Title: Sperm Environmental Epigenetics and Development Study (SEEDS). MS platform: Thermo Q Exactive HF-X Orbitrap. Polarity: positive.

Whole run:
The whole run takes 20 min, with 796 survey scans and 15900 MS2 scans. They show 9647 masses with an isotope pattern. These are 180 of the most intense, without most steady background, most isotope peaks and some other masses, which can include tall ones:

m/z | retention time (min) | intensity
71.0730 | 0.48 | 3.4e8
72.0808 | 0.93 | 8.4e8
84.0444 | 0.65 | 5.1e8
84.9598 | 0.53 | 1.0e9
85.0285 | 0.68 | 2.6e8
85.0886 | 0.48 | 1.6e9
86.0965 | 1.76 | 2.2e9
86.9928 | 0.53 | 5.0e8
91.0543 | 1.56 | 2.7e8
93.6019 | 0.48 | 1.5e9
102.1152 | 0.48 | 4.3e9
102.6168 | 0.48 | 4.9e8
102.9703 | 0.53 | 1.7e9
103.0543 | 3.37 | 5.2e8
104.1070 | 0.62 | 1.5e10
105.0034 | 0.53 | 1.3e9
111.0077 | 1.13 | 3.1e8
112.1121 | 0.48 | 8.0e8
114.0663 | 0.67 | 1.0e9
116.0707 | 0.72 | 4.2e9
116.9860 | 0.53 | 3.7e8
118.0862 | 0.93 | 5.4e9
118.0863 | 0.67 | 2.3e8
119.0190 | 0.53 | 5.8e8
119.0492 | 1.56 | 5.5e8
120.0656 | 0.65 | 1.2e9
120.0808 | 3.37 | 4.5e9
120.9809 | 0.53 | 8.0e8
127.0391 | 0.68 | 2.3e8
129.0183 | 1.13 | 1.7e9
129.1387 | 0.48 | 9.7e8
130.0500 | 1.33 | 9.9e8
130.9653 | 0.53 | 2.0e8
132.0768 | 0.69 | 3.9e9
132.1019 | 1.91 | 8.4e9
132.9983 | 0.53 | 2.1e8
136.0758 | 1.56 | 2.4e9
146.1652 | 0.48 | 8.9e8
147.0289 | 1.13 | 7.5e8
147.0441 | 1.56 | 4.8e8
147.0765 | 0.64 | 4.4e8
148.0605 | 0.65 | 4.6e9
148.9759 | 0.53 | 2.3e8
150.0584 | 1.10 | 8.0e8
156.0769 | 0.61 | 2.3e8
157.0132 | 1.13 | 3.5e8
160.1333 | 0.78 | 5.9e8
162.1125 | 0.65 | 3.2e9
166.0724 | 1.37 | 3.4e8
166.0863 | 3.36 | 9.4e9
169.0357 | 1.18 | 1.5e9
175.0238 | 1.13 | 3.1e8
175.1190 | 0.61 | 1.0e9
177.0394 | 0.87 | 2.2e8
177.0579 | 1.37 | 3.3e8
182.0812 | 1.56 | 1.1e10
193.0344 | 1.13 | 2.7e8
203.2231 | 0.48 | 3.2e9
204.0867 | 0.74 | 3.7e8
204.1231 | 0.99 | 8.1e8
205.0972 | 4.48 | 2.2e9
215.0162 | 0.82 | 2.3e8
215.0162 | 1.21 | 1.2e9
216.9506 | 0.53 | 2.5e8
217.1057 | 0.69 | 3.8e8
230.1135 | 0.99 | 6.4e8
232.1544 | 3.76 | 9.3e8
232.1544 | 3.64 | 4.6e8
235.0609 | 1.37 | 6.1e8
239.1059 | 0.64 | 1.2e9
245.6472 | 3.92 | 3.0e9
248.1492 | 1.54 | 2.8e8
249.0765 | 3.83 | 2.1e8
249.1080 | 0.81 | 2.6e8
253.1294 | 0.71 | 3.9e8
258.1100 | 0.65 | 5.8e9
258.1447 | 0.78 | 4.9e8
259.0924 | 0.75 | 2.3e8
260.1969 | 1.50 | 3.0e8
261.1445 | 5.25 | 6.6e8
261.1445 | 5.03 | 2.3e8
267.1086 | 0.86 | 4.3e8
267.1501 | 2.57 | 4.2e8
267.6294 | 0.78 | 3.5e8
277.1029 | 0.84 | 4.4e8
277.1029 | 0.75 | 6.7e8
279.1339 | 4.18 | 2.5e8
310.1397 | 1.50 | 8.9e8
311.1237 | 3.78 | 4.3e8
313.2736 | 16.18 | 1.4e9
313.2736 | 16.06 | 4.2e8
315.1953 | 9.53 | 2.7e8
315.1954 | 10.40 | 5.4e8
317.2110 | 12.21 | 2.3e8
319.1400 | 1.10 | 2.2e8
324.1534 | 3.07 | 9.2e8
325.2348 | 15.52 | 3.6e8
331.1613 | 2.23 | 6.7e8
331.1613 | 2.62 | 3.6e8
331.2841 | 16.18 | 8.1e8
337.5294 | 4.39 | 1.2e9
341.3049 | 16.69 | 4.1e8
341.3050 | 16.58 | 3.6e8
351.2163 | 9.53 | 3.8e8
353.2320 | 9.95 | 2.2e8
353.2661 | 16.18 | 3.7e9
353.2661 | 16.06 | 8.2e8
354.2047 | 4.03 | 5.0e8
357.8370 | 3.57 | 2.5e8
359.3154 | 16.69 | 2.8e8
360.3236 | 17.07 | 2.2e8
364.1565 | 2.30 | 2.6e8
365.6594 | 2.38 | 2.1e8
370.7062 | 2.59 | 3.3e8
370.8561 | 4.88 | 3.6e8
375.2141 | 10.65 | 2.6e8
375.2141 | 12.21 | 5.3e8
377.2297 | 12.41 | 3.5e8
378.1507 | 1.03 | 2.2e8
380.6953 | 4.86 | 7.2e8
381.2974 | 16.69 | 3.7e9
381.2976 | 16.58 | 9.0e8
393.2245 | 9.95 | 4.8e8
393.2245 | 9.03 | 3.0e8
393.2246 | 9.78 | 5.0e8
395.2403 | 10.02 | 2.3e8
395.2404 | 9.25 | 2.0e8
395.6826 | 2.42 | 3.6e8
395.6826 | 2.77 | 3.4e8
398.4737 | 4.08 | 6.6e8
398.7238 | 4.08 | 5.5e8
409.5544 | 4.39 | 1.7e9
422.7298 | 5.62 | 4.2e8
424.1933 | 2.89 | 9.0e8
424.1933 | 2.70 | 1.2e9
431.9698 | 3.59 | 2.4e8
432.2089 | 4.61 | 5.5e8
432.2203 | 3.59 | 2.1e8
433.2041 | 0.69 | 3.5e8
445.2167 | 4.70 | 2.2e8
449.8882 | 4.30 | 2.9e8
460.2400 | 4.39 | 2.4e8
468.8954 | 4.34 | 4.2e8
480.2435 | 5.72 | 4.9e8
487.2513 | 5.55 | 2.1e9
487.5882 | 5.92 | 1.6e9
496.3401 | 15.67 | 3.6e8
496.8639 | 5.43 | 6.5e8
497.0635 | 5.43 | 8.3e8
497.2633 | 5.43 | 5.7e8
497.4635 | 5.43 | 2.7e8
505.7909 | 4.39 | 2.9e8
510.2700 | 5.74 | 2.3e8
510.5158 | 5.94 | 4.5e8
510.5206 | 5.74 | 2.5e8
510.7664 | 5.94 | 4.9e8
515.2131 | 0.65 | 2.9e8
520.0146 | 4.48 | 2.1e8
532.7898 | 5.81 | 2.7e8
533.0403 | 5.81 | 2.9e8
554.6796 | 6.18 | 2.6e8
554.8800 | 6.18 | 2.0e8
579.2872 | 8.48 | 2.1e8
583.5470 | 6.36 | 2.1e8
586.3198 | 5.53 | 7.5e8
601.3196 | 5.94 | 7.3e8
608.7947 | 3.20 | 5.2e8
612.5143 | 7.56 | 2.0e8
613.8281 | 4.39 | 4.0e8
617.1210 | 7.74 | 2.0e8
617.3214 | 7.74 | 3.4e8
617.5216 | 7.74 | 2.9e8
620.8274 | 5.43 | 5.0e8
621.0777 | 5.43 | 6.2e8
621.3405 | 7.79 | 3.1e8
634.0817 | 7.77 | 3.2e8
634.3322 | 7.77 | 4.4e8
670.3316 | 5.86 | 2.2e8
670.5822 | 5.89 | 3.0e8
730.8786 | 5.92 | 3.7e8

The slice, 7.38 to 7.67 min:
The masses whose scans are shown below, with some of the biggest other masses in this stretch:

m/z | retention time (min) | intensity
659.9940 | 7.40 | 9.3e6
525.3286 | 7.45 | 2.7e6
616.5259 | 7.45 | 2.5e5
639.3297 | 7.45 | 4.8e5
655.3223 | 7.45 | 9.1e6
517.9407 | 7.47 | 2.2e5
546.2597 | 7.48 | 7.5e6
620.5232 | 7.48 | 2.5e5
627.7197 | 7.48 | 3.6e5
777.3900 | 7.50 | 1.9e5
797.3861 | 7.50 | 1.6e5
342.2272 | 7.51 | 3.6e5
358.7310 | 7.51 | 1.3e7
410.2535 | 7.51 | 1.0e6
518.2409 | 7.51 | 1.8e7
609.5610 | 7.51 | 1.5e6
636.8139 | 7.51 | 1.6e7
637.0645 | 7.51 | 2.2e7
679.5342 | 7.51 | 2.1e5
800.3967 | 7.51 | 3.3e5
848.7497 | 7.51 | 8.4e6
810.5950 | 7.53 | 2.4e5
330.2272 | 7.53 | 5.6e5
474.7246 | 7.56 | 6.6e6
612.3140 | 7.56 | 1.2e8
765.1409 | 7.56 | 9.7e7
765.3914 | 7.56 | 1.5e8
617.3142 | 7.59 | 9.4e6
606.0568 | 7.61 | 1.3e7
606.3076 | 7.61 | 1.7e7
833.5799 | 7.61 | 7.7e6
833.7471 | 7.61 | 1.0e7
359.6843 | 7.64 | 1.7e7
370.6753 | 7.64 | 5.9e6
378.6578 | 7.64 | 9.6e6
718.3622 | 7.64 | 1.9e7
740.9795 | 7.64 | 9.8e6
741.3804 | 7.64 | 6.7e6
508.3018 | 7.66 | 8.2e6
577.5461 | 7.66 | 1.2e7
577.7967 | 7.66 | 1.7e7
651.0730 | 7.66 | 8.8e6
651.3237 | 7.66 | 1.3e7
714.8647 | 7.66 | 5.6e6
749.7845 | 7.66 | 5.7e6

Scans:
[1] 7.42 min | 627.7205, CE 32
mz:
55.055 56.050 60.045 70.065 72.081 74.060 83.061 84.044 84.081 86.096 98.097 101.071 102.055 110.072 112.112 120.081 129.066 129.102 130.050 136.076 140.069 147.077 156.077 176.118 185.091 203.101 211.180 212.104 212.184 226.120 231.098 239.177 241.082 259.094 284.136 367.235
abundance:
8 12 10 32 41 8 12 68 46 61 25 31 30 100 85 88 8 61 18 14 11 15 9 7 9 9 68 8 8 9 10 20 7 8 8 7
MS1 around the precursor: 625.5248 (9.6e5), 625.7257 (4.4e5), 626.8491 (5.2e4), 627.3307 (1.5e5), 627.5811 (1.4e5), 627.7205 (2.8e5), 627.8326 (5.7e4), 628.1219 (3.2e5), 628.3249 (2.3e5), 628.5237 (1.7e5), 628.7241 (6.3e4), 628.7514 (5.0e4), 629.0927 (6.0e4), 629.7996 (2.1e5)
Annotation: Fragments with one fitting formula: 156.077 C6H10N3O2+, 147.077 C5H11N2O3+, 136.076 C8H10NO+, 130.050 C5H8NO3+, 129.102 C6H13N2O+, 129.066 C5H9N2O2+, 120.081 C8H10N+, 112.112 C7H14N+, 110.072 C5H8N3+, 102.055 C4H8NO2+, 101.071 C4H9N2O+, 98.097 C6H12N+, 86.096 C5H12N+, 84.081 C5H10N+, 84.044 C4H6NO+, 83.061 C4H7N2+, 74.060 C3H8NO+, 72.081 C4H10N+, 70.065 C4H8N+, 60.045 C2H6NO+, 56.050 C3H6N+, 55.055 C4H7+. Commonly read as 120.081 (phenylalanine immonium), 110.072 (histidine immonium), 86.096 (leucine or isoleucine immonium), though other structures fit. The spectrum may be mixed.

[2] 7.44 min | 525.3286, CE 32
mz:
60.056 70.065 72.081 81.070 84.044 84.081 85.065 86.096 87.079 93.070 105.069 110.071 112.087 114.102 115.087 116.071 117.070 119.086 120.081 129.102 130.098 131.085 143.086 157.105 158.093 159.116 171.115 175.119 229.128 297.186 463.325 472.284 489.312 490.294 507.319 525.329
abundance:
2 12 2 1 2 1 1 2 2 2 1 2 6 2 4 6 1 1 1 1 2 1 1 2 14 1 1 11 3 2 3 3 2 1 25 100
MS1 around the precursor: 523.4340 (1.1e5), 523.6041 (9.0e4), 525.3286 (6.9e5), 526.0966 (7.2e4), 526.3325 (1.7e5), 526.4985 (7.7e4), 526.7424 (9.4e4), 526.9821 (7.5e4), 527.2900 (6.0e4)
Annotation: Ion C26H45N4O7+, likely [M+H]+ of C26H44N4O7; structure open.
Peak formulas, by exact mass:
525.329 C26H45N4O7+ precursor
507.319 C26H43N4O6+ (loss of H2O)
175.119 C6H15N4O2+
159.116 C12H15+
158.093 C6H12N3O2+
143.086 C11H11+
131.085 C10H11+
130.098 C5H12N3O+
129.102 C6H13N2O+
120.081 C8H10N+
119.086 C9H11+
117.070 C9H9+
116.071 C5H10NO2+
115.087 C5H11N2O+
114.102 C5H12N3+
112.087 C5H10N3+
110.071 C5H8N3+
105.069 C8H9+
93.070 C7H9+
86.096 C5H12N+
85.065 C5H9O+
84.081 C5H10N+
84.044 C4H6NO+
81.070 C6H9+
72.081 C4H10N+
70.065 C4H8N+

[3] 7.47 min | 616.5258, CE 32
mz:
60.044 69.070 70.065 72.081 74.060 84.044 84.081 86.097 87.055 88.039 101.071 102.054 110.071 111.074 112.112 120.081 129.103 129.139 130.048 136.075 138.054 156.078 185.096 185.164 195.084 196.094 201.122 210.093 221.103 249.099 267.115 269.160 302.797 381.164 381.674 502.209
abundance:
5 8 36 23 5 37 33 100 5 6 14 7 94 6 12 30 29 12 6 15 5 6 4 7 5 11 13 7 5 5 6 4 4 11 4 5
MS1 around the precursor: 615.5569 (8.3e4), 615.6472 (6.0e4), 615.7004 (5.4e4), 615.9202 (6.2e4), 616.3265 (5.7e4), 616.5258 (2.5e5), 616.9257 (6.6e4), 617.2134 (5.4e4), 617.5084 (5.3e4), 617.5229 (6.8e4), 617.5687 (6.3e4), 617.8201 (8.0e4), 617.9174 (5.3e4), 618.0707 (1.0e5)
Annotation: Tentative formulas, best first: C34H70N3O6+, score 0.13. Fragments with one fitting formula: 129.139 C7H17N2+, 129.103 C6H13N2O+, 120.081 C8H10N+, 112.112 C7H14N+, 110.071 C5H8N3+, 101.071 C4H9N2O+, 88.039 C3H6NO2+, 86.097 C5H12N+, 84.081 C5H10N+, 84.044 C4H6NO+, 74.060 C3H8NO+, 72.081 C4H10N+, 70.065 C4H8N+, 69.070 C5H9+, 60.044 C2H6NO+. Commonly read as 120.081 (phenylalanine immonium), 110.071 (histidine immonium), 86.097 (leucine or isoleucine immonium), though other structures fit. The spectrum may be mixed.

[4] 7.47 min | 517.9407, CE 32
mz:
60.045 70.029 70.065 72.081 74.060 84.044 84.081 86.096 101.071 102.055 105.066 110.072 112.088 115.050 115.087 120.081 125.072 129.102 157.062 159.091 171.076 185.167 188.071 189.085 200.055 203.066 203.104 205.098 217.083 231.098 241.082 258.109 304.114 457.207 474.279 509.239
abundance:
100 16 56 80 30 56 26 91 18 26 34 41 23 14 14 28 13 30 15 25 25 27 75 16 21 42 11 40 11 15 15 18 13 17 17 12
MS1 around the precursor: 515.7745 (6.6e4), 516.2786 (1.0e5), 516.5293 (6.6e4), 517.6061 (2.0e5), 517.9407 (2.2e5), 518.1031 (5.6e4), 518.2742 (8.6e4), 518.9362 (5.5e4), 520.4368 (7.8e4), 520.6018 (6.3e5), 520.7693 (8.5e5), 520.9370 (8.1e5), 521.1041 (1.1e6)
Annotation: Fragments with one fitting formula: 125.072 C6H9N2O+, 120.081 C8H10N+, 115.087 C5H11N2O+, 115.050 C4H7N2O2+, 105.066 C3H9N2O2+, 102.055 C4H8NO2+, 101.071 C4H9N2O+, 86.096 C5H12N+, 84.081 C5H10N+, 84.044 C4H6NO+, 74.060 C3H8NO+, 72.081 C4H10N+, 70.065 C4H8N+, 70.029 C3H4NO+, 60.045 C2H6NO+. Commonly read as 120.081 (phenylalanine immonium), 86.096 (leucine or isoleucine immonium), 84.081 (lysine or pipecolate immonium), though other structures fit. The spectrum may be mixed.

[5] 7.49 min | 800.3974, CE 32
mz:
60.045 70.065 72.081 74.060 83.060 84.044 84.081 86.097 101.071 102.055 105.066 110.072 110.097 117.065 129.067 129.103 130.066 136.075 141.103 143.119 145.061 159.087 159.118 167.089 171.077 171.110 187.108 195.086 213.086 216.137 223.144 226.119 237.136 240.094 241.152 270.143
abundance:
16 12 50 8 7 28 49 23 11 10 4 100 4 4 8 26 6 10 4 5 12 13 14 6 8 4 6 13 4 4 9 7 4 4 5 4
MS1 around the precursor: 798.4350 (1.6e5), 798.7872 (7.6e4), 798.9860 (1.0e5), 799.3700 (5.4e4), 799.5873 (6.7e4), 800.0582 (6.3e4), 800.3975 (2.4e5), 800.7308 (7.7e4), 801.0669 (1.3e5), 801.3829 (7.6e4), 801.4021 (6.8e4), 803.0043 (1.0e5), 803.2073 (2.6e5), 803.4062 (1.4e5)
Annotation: Fragments with one fitting formula: 171.077 C7H11N2O3+, 145.061 C5H9N2O3+, 129.103 C6H13N2O+, 129.067 C5H9N2O2+, 110.072 C5H8N3+, 102.055 C4H8NO2+, 101.071 C4H9N2O+, 86.097 C5H12N+, 84.081 C5H10N+, 84.044 C4H6NO+, 83.060 C4H7N2+, 74.060 C3H8NO+, 72.081 C4H10N+, 70.065 C4H8N+, 60.045 C2H6NO+. Commonly read as 110.072 (histidine immonium), 86.097 (leucine or isoleucine immonium), 84.081 (lysine or pipecolate immonium), though other structures fit. The spectrum may be mixed.

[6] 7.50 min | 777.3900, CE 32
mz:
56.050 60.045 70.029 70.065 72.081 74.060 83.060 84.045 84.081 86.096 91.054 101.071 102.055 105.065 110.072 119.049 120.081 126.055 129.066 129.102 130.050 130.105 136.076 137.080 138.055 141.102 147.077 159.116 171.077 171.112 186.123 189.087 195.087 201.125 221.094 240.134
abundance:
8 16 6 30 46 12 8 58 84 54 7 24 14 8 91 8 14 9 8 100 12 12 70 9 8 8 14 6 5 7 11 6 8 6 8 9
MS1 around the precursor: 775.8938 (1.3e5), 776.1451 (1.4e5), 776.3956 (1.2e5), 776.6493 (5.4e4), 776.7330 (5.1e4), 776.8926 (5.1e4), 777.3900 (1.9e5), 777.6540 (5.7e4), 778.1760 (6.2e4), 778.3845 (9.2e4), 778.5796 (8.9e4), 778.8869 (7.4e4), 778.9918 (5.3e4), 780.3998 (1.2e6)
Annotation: Fragments with one fitting formula: 171.077 C7H11N2O3+, 147.077 C5H11N2O3+, 141.102 C7H13N2O+, 138.055 C7H8NO2+, 136.076 C8H10NO+, 130.050 C5H8NO3+, 129.102 C6H13N2O+, 129.066 C5H9N2O2+, 126.055 C6H8NO2+, 120.081 C8H10N+, 110.072 C5H8N3+, 105.065 C3H9N2O2+, 102.055 C4H8NO2+, 101.071 C4H9N2O+, 91.054 C7H7+, 86.096 C5H12N+, 84.081 C5H10N+, 84.045 C4H6NO+, 83.060 C4H7N2+, 74.060 C3H8NO+, 72.081 C4H10N+, 70.065 C4H8N+, 70.029 C3H4NO+, 60.045 C2H6NO+, 56.050 C3H6N+. Commonly read as 136.076 (tyrosine immonium), 110.072 (histidine immonium), 86.096 (leucine or isoleucine immonium), though other structures fit. The spectrum may be mixed.

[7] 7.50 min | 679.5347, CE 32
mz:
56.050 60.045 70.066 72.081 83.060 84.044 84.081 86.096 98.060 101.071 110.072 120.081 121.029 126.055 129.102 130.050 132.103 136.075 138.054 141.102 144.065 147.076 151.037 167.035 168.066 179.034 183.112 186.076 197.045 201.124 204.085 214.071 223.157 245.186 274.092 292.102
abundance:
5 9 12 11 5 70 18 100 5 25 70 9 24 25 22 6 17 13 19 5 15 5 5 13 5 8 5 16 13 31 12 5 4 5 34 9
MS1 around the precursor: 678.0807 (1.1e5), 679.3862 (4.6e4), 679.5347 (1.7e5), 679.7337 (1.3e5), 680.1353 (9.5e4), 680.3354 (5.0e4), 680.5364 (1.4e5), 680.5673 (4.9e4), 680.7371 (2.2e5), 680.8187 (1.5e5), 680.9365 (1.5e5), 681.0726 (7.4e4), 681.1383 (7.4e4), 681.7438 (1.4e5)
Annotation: Fragments with one fitting formula: 168.066 C8H10NO3+, 147.076 C5H11N2O3+, 132.103 C6H14NO2+, 130.050 C5H8NO3+, 129.102 C6H13N2O+, 126.055 C6H8NO2+, 120.081 C8H10N+, 110.072 C5H8N3+, 101.071 C4H9N2O+, 86.096 C5H12N+, 84.081 C5H10N+, 84.044 C4H6NO+, 83.060 C4H7N2+, 72.081 C4H10N+, 70.066 C4H8N+, 60.045 C2H6NO+, 56.050 C3H6N+. Commonly read as 110.072 (histidine immonium), 86.096 (leucine or isoleucine immonium), 84.081 (lysine or pipecolate immonium), though other structures fit. The spectrum may be mixed.

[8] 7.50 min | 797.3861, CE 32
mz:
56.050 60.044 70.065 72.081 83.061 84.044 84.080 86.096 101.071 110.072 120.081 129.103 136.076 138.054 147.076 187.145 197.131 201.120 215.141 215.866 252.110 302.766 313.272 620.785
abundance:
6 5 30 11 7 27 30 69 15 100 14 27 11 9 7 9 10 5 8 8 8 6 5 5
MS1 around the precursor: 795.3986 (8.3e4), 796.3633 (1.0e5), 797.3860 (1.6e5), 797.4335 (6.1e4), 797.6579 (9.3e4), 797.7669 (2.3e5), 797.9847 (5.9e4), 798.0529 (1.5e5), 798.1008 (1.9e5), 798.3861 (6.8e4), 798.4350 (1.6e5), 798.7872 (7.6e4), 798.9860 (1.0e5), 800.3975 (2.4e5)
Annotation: Fragments with one fitting formula: 147.076 C5H11N2O3+, 136.076 C8H10NO+, 129.103 C6H13N2O+, 120.081 C8H10N+, 110.072 C5H8N3+, 101.071 C4H9N2O+, 86.096 C5H12N+, 84.080 C5H10N+, 84.044 C4H6NO+, 83.061 C4H7N2+, 72.081 C4H10N+, 70.065 C4H8N+, 56.050 C3H6N+. Commonly read as 110.072 (histidine immonium), 86.096 (leucine or isoleucine immonium), 84.080 (lysine or pipecolate immonium), though other structures fit. The spectrum may be mixed.

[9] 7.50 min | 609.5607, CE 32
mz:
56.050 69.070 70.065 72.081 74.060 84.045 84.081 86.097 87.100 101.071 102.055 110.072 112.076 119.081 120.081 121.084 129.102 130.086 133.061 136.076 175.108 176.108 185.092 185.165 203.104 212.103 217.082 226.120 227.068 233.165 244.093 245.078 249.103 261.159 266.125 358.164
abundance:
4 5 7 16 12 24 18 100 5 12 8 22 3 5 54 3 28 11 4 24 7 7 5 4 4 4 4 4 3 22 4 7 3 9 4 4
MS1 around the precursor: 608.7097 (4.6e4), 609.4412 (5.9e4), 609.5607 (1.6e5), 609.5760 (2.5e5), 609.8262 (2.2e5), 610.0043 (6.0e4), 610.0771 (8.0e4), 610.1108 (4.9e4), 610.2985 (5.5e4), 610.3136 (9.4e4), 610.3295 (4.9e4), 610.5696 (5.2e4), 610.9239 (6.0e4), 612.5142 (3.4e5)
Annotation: Fragments with one fitting formula: 136.076 C8H10NO+, 130.086 C6H12NO2+, 129.102 C6H13N2O+, 120.081 C8H10N+, 119.081 C4H11N2O2+, 110.072 C5H8N3+, 102.055 C4H8NO2+, 101.071 C4H9N2O+, 86.097 C5H12N+, 84.081 C5H10N+, 84.045 C4H6NO+, 74.060 C3H8NO+, 72.081 C4H10N+, 70.065 C4H8N+, 69.070 C5H9+. Commonly read as 136.076 (tyrosine immonium), 120.081 (phenylalanine immonium), 110.072 (histidine immonium), though other structures fit. The spectrum may be mixed.

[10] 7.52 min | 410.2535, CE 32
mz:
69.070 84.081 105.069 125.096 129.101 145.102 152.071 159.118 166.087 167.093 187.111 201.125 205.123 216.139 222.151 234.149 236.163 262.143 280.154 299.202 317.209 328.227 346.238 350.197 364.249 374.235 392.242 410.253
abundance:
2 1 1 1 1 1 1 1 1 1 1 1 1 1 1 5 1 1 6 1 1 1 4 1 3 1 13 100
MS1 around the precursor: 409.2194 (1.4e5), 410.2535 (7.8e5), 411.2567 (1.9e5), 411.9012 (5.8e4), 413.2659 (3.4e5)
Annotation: Ion C22H36NO6+, likely [M+H]+ of C22H35NO6; structure open.
Peak formulas, by exact mass:
410.253 C22H36NO6+ precursor
392.242 C22H34NO5+ (loss of H2O)
364.249 C21H34NO4+ (loss of CH2O2)
350.197 C19H28NO5+ (loss of C3H8O)
346.238 C21H32NO3+ (loss of CH2O2 + H2O)
328.227 C21H30NO2+
299.202 C20H27O2+
280.154 C15H22NO4+ (loss of C7H14O2)
262.143 C15H20NO3+ (loss of C7H16O3)
234.149 C14H20NO2+ (loss of C8H16O4)
216.139 C14H18NO+ (loss of C8H18O5)
205.123 C13H17O2+
166.087 C9H12NO2+
152.071 C8H10NO2+
145.102 C11H13+
125.096 C8H13O+
105.069 C8H9+
84.081 C5H10N+
69.070 C5H9+

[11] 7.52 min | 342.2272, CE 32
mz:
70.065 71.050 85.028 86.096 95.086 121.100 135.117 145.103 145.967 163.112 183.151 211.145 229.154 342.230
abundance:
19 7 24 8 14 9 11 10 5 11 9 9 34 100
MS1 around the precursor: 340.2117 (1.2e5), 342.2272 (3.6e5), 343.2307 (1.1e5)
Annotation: Ion formula C18H32NO5+; adduct and structure open. Class: Fatty Acyls. This scan alone may not settle the call.
Peak formulas, by exact mass:
342.230 C18H32NO5+ precursor
163.112 C11H15O+ (loss of C7H17NO4)
135.117 C10H15+
121.100 C9H13+
95.086 C7H11+
86.096 C5H12N+
85.028 C4H5O2+
71.050 C4H7O+
70.065 C4H8N+

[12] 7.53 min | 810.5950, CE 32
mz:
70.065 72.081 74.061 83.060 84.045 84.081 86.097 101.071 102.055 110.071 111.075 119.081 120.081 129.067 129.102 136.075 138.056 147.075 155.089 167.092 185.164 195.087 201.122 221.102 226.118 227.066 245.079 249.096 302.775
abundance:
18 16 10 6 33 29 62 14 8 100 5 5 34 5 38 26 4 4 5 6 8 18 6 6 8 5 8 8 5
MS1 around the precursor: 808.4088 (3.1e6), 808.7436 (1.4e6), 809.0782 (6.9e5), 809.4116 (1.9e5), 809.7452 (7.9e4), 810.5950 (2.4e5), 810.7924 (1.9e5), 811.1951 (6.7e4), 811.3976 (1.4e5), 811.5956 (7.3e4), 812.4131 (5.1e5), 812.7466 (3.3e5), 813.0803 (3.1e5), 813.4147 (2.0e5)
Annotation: Fragments with one fitting formula: 167.092 C6H15O5+, 129.102 C6H13N2O+, 120.081 C8H10N+, 119.081 C4H11N2O2+, 110.071 C5H8N3+, 102.055 C4H8NO2+, 101.071 C4H9N2O+, 86.097 C5H12N+, 84.081 C5H10N+, 84.045 C4H6NO+, 83.060 C4H7N2+, 74.061 C3H8NO+, 72.081 C4H10N+, 70.065 C4H8N+. Commonly read as 120.081 (phenylalanine immonium), 110.071 (histidine immonium), 86.097 (leucine or isoleucine immonium), though other structures fit. The spectrum may be mixed.

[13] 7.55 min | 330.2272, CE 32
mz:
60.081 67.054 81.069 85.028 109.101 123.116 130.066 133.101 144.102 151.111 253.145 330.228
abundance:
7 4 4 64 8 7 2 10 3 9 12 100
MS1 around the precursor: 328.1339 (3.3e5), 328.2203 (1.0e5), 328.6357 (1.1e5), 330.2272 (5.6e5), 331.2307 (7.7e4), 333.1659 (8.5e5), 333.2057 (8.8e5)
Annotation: Level 3: CAR 10:1;O | C17H31NO5 | [M+H]+.
Peak formulas, by exact mass:
330.228 C17H32NO5+ precursor
151.111 C10H15O+ (loss of C7H17NO4)
144.102 C7H14NO2+ (loss of C10H18O3)
133.101 C10H13+
123.116 C9H15+
109.101 C8H13+
85.028 C4H5O2+
81.069 C6H9+
67.054 C5H7+
60.081 C3H10N+

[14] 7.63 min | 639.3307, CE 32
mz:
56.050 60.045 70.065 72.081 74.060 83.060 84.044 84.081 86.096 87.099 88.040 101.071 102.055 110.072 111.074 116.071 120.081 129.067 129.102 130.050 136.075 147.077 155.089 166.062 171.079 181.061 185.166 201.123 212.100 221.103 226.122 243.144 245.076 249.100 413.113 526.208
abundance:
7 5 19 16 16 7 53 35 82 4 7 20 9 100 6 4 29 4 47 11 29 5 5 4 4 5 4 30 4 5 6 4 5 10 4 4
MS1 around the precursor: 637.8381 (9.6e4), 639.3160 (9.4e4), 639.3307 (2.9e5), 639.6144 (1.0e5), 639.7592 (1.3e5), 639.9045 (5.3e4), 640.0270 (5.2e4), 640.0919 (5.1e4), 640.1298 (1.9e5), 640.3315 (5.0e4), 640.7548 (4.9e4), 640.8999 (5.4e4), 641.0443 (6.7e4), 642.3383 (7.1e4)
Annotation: Fragments with one fitting formula: 147.077 C5H11N2O3+, 130.050 C5H8NO3+, 129.102 C6H13N2O+, 120.081 C8H10N+, 110.072 C5H8N3+, 102.055 C4H8NO2+, 101.071 C4H9N2O+, 88.040 C3H6NO2+, 86.096 C5H12N+, 84.081 C5H10N+, 84.044 C4H6NO+, 83.060 C4H7N2+, 74.060 C3H8NO+, 72.081 C4H10N+, 70.065 C4H8N+, 60.045 C2H6NO+, 56.050 C3H6N+. Commonly read as 120.081 (phenylalanine immonium), 110.072 (histidine immonium), 86.096 (leucine or isoleucine immonium), though other structures fit. The spectrum may be mixed.

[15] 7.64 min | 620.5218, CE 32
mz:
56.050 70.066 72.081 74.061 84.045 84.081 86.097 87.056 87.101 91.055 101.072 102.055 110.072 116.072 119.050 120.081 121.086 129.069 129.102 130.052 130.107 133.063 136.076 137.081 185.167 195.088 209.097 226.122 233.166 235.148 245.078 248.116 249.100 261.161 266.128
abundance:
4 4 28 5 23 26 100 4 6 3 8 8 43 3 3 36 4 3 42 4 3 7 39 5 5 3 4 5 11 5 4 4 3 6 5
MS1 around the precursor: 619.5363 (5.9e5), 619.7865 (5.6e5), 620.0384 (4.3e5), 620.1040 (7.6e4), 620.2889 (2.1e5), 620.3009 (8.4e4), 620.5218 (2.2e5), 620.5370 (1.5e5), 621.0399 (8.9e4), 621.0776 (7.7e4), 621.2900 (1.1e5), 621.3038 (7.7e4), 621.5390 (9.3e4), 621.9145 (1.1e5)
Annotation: Fragments with one fitting formula: 136.076 C8H10NO+, 129.102 C6H13N2O+, 120.081 C8H10N+, 110.072 C5H8N3+, 102.055 C4H8NO2+, 86.097 C5H12N+, 84.081 C5H10N+, 84.045 C4H6NO+, 72.081 C4H10N+. Commonly read as 136.076 (tyrosine immonium), 120.081 (phenylalanine immonium), 110.072 (histidine immonium), though other structures fit. The spectrum may be mixed.

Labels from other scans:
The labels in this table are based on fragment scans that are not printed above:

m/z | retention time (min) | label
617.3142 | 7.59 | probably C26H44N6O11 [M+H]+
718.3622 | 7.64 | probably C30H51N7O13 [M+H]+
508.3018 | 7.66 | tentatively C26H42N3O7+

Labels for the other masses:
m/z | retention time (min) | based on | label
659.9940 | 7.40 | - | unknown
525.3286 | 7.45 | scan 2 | probably C26H44N4O7 [M+H]+
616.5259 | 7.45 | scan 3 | unknown
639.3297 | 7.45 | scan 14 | unknown
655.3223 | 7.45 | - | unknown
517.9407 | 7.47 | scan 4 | unknown
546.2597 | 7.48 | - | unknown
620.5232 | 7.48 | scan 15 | unknown
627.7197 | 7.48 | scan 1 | unknown
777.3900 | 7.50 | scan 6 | unknown
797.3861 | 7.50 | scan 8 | unknown
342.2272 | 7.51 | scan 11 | probably C18H32NO5+
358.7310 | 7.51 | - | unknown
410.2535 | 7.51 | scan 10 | probably C22H35NO6 [M+H]+
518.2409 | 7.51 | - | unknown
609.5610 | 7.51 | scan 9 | unknown
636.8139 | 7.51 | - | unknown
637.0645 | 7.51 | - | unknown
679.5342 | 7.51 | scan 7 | unknown
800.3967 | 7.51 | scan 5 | unknown
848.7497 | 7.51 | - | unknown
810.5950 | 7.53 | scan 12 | unknown
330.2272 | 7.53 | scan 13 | CAR 10:1;O, C17H31NO5 [M+H]+
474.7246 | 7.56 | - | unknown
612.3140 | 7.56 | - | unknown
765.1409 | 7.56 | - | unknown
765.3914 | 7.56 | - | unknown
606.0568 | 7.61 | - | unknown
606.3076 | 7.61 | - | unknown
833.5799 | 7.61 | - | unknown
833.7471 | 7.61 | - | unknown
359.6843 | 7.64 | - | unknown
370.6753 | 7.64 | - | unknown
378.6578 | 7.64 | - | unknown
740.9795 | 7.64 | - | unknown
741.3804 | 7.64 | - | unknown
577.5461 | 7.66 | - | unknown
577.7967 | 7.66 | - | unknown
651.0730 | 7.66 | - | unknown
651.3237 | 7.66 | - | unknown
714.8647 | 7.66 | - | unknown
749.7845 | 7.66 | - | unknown